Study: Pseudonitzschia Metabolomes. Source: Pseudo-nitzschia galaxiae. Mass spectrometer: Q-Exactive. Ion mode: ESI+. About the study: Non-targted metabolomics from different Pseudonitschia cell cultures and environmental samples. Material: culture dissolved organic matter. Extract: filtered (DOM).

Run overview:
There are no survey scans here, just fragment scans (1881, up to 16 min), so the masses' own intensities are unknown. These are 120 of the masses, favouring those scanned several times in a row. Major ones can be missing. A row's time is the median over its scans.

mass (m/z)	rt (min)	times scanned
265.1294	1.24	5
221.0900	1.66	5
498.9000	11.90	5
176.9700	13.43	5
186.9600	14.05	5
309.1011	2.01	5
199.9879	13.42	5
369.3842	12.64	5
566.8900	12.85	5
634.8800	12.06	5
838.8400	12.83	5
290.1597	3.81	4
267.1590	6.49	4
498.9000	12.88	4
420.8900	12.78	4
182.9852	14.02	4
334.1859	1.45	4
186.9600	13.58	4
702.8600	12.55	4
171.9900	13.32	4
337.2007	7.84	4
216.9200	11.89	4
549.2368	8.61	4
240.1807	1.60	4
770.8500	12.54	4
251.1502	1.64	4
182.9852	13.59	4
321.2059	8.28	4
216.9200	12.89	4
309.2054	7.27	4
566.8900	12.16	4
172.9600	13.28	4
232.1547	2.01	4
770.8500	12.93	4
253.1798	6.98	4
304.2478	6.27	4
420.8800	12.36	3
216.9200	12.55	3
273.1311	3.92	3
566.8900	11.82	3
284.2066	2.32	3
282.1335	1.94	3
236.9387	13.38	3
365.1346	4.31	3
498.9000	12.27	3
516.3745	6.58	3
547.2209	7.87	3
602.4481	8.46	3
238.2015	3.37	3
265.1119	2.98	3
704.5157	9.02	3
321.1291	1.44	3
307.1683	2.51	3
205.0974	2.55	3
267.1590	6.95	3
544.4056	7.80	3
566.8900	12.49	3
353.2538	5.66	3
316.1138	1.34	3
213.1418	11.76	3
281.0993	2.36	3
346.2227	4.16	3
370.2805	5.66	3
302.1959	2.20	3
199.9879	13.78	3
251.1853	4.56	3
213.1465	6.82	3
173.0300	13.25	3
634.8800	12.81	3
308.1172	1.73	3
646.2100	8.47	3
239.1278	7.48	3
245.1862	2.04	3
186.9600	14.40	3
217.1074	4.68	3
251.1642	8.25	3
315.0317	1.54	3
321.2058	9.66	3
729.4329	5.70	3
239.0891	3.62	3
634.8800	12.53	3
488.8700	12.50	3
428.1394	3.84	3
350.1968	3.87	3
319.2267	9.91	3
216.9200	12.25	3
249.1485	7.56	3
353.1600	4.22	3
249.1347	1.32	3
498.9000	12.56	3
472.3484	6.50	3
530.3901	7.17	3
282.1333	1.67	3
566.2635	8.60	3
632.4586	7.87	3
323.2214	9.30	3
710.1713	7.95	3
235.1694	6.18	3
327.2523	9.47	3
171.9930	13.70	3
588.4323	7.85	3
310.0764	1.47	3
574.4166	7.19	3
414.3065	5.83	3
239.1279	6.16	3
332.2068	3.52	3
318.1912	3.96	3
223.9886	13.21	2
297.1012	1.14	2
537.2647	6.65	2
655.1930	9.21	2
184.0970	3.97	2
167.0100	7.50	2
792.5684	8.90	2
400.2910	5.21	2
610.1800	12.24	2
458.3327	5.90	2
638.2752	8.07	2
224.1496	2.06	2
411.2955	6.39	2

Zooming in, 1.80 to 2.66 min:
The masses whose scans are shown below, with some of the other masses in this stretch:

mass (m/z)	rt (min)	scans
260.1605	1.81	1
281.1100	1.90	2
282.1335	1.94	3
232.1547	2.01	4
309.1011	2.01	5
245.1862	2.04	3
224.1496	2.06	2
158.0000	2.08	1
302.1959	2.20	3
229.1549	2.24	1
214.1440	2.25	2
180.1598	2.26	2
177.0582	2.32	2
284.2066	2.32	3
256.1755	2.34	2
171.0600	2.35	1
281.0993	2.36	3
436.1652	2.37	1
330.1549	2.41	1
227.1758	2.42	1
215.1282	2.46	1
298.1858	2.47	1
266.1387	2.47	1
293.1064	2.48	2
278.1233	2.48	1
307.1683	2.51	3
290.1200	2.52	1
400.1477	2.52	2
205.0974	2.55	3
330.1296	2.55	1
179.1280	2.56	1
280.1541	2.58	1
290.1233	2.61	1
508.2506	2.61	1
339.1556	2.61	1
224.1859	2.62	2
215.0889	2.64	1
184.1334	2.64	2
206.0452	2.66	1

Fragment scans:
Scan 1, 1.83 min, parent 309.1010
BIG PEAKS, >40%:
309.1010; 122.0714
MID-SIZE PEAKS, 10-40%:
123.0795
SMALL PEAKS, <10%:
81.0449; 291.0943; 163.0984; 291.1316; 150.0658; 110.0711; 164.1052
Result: [M+H]+ of C13H16N4O3S; best candidate, uncertain: cycotiamine, CC(=C1CCOC(=O)S1)N(C=O)Cc1cnc(C)nc1N.
Peaks:
- 309.1010: precursor
- 163.0984: C8H11N4+
- 123.0795: C6H9N3+•
- 122.0714: C6H8N3+
- 81.0449: C4H5N2+
Chance of each structure for C13H16N4O3S [M+H]+:
- cycotiamine, CC(=C1CCOC(=O)S1)N(C=O)Cc1cnc(C)nc1N 0.53
- not listed 0.47

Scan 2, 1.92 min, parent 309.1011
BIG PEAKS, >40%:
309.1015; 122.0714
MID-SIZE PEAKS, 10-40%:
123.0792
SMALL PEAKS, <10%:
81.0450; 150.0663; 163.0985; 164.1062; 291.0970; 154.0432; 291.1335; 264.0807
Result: [M+H]+ of C13H16N4O3S; best candidate, uncertain: cycotiamine, CC(=C1CCOC(=O)S1)N(C=O)Cc1cnc(C)nc1N.
Peaks:
- 309.1015: precursor
- 123.0792: C6H9N3+•
- 122.0714: C6H8N3+
- 81.0450: C4H5N2+
Chance of each structure for C13H16N4O3S [M+H]+:
- cycotiamine, CC(=C1CCOC(=O)S1)N(C=O)Cc1cnc(C)nc1N 0.53
- not listed 0.47

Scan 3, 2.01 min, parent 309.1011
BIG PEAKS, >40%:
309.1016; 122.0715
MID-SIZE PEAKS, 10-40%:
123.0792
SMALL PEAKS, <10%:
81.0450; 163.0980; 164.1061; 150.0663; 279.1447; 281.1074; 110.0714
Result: [M+H]+ of C13H16N4O3S; best candidate, uncertain: cycotiamine, CC(=C1CCOC(=O)S1)N(C=O)Cc1cnc(C)nc1N.
Peaks:
- 309.1016: precursor
- 163.0980: C8H11N4+
- 123.0792: C6H9N3+•
- 122.0715: C6H8N3+
- 81.0450: C4H5N2+
Chance of each structure for C13H16N4O3S [M+H]+:
- cycotiamine, CC(=C1CCOC(=O)S1)N(C=O)Cc1cnc(C)nc1N 0.53
- not listed 0.47

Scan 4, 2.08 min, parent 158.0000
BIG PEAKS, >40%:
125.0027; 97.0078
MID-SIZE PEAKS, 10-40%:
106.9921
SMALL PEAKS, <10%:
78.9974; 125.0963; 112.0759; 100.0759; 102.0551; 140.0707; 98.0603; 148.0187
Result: Unassigned.

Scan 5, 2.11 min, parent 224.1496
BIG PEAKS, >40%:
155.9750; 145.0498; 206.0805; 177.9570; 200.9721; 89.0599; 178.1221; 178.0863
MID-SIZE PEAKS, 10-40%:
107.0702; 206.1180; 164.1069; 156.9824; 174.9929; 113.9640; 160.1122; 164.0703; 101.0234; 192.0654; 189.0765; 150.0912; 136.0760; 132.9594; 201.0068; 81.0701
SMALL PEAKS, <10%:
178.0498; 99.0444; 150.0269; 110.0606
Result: Ion formula probably C9H22NO5+. Another ion of the same compound would help confirm this.

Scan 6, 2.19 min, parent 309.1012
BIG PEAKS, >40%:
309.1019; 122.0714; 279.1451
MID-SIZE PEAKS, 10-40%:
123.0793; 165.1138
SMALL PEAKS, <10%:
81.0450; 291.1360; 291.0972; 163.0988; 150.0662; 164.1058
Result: [M+H]+ of C13H16N4O3S; best candidate, uncertain: cycotiamine, CC(=C1CCOC(=O)S1)N(C=O)Cc1cnc(C)nc1N.
Peaks:
- 309.1019: precursor
- 165.1138: C8H13N4+
- 163.0988: C8H11N4+
- 123.0793: C6H9N3+•
- 122.0714: C6H8N3+
- 81.0450: C4H5N2+
Chance of each structure for C13H16N4O3S [M+H]+:
- cycotiamine, CC(=C1CCOC(=O)S1)N(C=O)Cc1cnc(C)nc1N 0.52
- not listed 0.48

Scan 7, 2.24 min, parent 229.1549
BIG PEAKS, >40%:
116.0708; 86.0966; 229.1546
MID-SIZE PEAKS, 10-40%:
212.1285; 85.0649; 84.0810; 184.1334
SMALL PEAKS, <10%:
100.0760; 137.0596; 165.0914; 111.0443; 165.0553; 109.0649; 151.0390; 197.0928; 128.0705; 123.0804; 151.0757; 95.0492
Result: C11H21N2O3+; most likely C11H20N2O3 as [M+H]+. No structure assigned.
Peaks:
- 229.1546: precursor
- 212.1285: C11H18NO3+
- 184.1334: C10H18NO2+
- 165.0914: C10H13O2+
- 137.0596: C8H9O2+
- 116.0708: C5H10NO2+
- 111.0443: C6H7O2+
- 100.0760: C5H10NO+
- 86.0966: C5H12N+
- 85.0649: C5H9O+
- 84.0810: C5H10N+

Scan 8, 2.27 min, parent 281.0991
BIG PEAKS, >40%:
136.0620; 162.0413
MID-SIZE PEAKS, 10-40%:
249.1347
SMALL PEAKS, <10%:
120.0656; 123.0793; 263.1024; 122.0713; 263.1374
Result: [M+H]+ of C10H12N6O4; best candidate, uncertain: 3-hydroxy-2-(7H-purin-6-ylcarbamoylamino)butanoic acid, CC(O)C(NC(=O)Nc1ncnc2nc[nH]c12)C(=O)O.
Peaks:
- 162.0413: C6H4N5O+
- 136.0620: C5H6N5+
- 120.0656: C4H10NO3+
Chance of each structure for C10H12N6O4 [M+H]+:
- 3-hydroxy-2-(7H-purin-6-ylcarbamoylamino)butanoic acid, CC(O)C(NC(=O)Nc1ncnc2nc[nH]c12)C(=O)O 0.66
- not listed 0.34

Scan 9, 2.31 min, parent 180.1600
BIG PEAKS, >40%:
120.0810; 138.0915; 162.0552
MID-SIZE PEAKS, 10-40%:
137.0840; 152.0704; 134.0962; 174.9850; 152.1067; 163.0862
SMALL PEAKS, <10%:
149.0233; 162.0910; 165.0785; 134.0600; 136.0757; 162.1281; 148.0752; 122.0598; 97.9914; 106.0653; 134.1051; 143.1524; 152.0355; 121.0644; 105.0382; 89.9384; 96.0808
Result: No annotation.

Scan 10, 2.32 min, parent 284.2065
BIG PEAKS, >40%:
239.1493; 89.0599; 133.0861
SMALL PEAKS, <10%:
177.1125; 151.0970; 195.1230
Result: [M+NH4]+ of C12H26O6; best candidate, uncertain: 3,6,9,12,15-Pentaoxaheptadecan-1-ol, CCOCCOCCOCCOCCOCCO. Class: Organooxygen compounds.
Peaks:
- 239.1493: C10H23O6+
- 195.1230: C8H19O5+
- 151.0970: C6H15O4+
- 133.0861: C6H13O3+
- 89.0599: C4H9O2+
Chance of each structure for C12H26O6 [M+NH4]+:
- 3,6,9,12,15-Pentaoxaheptadecan-1-ol, CCOCCOCCOCCOCCOCCO 0.55
- not listed 0.45

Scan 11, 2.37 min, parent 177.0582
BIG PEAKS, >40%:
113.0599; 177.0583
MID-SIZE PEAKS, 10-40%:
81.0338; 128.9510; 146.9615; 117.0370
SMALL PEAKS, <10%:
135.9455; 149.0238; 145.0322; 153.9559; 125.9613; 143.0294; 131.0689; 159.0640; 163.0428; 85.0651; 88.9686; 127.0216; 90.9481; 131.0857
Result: Losses from the precursor: C2H4O2 to 117.0370. Small ions: 113.0599 C6H9O2+. Ranked ion formulas (unconfirmed): C7H13O3S+, score 0.37.

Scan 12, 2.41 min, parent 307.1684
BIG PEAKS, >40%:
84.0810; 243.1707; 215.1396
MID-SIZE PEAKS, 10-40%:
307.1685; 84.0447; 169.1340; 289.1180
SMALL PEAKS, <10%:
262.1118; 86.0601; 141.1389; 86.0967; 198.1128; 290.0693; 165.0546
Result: Ranked ion formulas (unconfirmed): C13H27N2O4S+, score 0.52. Top candidate: [M+H]+ of C13H26N2O4S. Assuming C13H27N2O4S+: peaks explained: 262.1118 C11H20NO4S+, 243.1707 C12H23N2O3+, 215.1396 C10H19N2O3+, 169.1340 C9H17N2O+, 86.0601 C4H8NO+, 84.0810 C5H10N+, 84.0447 C4H6NO+.

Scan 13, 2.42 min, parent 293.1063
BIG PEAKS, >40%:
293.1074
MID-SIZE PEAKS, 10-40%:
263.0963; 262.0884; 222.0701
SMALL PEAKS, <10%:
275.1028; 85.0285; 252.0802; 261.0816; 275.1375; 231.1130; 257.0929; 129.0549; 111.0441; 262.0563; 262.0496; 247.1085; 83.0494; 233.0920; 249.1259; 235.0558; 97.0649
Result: Losses from the precursor: CH2O to 263.0963. Small ions: 85.0285 C4H5O2+. Ranked ion formulas (unconfirmed): C13H17N4O2S+, score 0.19.

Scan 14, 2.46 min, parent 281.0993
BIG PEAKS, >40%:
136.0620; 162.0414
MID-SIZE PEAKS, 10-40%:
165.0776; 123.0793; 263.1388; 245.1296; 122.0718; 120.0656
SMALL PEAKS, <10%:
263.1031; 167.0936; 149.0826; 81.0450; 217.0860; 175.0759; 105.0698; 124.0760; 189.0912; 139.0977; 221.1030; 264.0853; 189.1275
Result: Small ions: 162.0414 C6H4N5O+, 149.0826 C7H9N4+, 136.0620 C5H6N5+, 122.0718 C6H8N3+, 120.0656 C4H10NO3+. Often a marker: 136.0620 (protonated adenine); isomers are possible. Ranked ion formulas (unconfirmed): C10H13N6O4+, score 0.42.

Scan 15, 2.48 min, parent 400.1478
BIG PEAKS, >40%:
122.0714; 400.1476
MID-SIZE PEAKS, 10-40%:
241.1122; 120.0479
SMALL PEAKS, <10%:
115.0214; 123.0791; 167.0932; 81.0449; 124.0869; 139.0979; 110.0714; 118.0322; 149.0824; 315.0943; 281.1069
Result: Small ions: 167.0932 C7H11N4O+, 122.0714 C6H8N3+, 81.0449 C4H5N2+.

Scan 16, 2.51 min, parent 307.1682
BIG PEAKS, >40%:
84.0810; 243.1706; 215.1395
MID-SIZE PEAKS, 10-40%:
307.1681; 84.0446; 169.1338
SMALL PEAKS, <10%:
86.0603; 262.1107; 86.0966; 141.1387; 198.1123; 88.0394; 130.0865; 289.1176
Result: Ranked ion formulas (unconfirmed): C13H27N2O4S+, score 0.72. Top candidate: [M+H]+ of C13H26N2O4S. Assuming C13H27N2O4S+: peaks explained: 262.1107 C11H20NO4S+, 243.1706 C12H23N2O3+, 215.1395 C10H19N2O3+, 169.1338 C9H17N2O+, 86.0603 C4H8NO+, 84.0810 C5H10N+, 84.0446 C4H6NO+.

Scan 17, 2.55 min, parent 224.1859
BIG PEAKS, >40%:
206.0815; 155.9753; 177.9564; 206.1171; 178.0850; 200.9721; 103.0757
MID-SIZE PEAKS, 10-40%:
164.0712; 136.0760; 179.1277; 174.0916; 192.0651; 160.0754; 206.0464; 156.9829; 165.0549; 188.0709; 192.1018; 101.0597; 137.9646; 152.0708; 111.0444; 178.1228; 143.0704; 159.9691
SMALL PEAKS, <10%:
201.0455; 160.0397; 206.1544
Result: Ion formula probably C10H26NO4+. The call may need more than this one scan.

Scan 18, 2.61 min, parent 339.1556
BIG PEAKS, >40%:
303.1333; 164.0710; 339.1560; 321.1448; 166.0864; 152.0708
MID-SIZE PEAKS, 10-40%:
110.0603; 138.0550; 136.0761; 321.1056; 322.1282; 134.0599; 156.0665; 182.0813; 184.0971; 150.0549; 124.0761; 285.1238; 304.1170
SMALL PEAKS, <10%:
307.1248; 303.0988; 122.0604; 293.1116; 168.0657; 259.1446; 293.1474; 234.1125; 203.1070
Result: Ion formula C16H23N2O6+; adduct and structure open.
Peaks:
- 339.1560: precursor
- 322.1282: C16H20NO6+
- 321.1448: C16H21N2O5+
- 303.1333: C16H19N2O4+
- 285.1238: C16H17N2O3+
- 259.1446: C15H19N2O2+
- 234.1125: C13H16NO3+
- 203.1070: C13H15O2+
- 184.0971: C9H14NO3+
- 182.0813: C9H12NO3+
- 168.0657: C8H10NO3+
- 166.0864: C9H12NO2+
- 164.0710: C9H10NO2+
- 156.0665: C7H10NO3+
- 152.0708: C8H10NO2+
- 150.0549: C8H8NO2+
- 138.0550: C7H8NO2+
- 136.0761: C8H10NO+
- 134.0599: C8H8NO+
- 124.0761: C7H10NO+
- 122.0604: C7H8NO+
- 110.0603: C6H8NO+

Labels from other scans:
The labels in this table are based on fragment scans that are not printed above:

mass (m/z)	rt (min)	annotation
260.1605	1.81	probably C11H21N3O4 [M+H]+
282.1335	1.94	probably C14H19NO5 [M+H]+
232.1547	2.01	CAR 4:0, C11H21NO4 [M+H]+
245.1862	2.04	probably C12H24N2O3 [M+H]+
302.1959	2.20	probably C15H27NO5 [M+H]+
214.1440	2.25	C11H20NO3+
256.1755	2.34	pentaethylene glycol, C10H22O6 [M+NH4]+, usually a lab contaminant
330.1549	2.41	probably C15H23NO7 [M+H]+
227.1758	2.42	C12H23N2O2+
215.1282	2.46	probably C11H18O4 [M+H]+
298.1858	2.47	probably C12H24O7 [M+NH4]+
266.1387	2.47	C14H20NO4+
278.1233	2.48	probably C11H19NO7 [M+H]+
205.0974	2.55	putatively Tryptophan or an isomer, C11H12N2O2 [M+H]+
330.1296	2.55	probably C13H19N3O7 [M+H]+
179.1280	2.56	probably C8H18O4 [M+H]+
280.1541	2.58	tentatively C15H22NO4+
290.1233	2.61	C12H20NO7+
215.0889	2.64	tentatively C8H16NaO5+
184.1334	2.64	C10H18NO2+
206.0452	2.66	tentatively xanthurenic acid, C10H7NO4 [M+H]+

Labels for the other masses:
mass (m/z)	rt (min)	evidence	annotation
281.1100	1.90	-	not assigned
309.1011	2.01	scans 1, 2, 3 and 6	tentatively cycotiamine, C13H16N4O3S [M+H]+
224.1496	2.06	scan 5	tentatively C9H22NO5+
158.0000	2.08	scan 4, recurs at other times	not assigned (perhaps background, or a peak's tail)
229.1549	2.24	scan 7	probably C11H20N2O3 [M+H]+
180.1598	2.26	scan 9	not assigned
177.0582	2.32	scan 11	not assigned
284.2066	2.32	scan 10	tentatively 3,6,9,12,15-Pentaoxaheptadecan-1-ol, C12H26O6 [M+NH4]+, usually a lab contaminant
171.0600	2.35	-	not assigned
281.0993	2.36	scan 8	tentatively 3-hydroxy-2-(7H-purin-6-ylcarbamoylamino)butanoic acid, C10H12N6O4 [M+H]+
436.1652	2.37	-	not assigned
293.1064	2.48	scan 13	not assigned
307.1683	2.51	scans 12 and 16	not assigned
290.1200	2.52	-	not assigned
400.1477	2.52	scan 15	not assigned
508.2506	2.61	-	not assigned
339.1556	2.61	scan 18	C16H23N2O6+
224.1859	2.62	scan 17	tentatively C10H26NO4+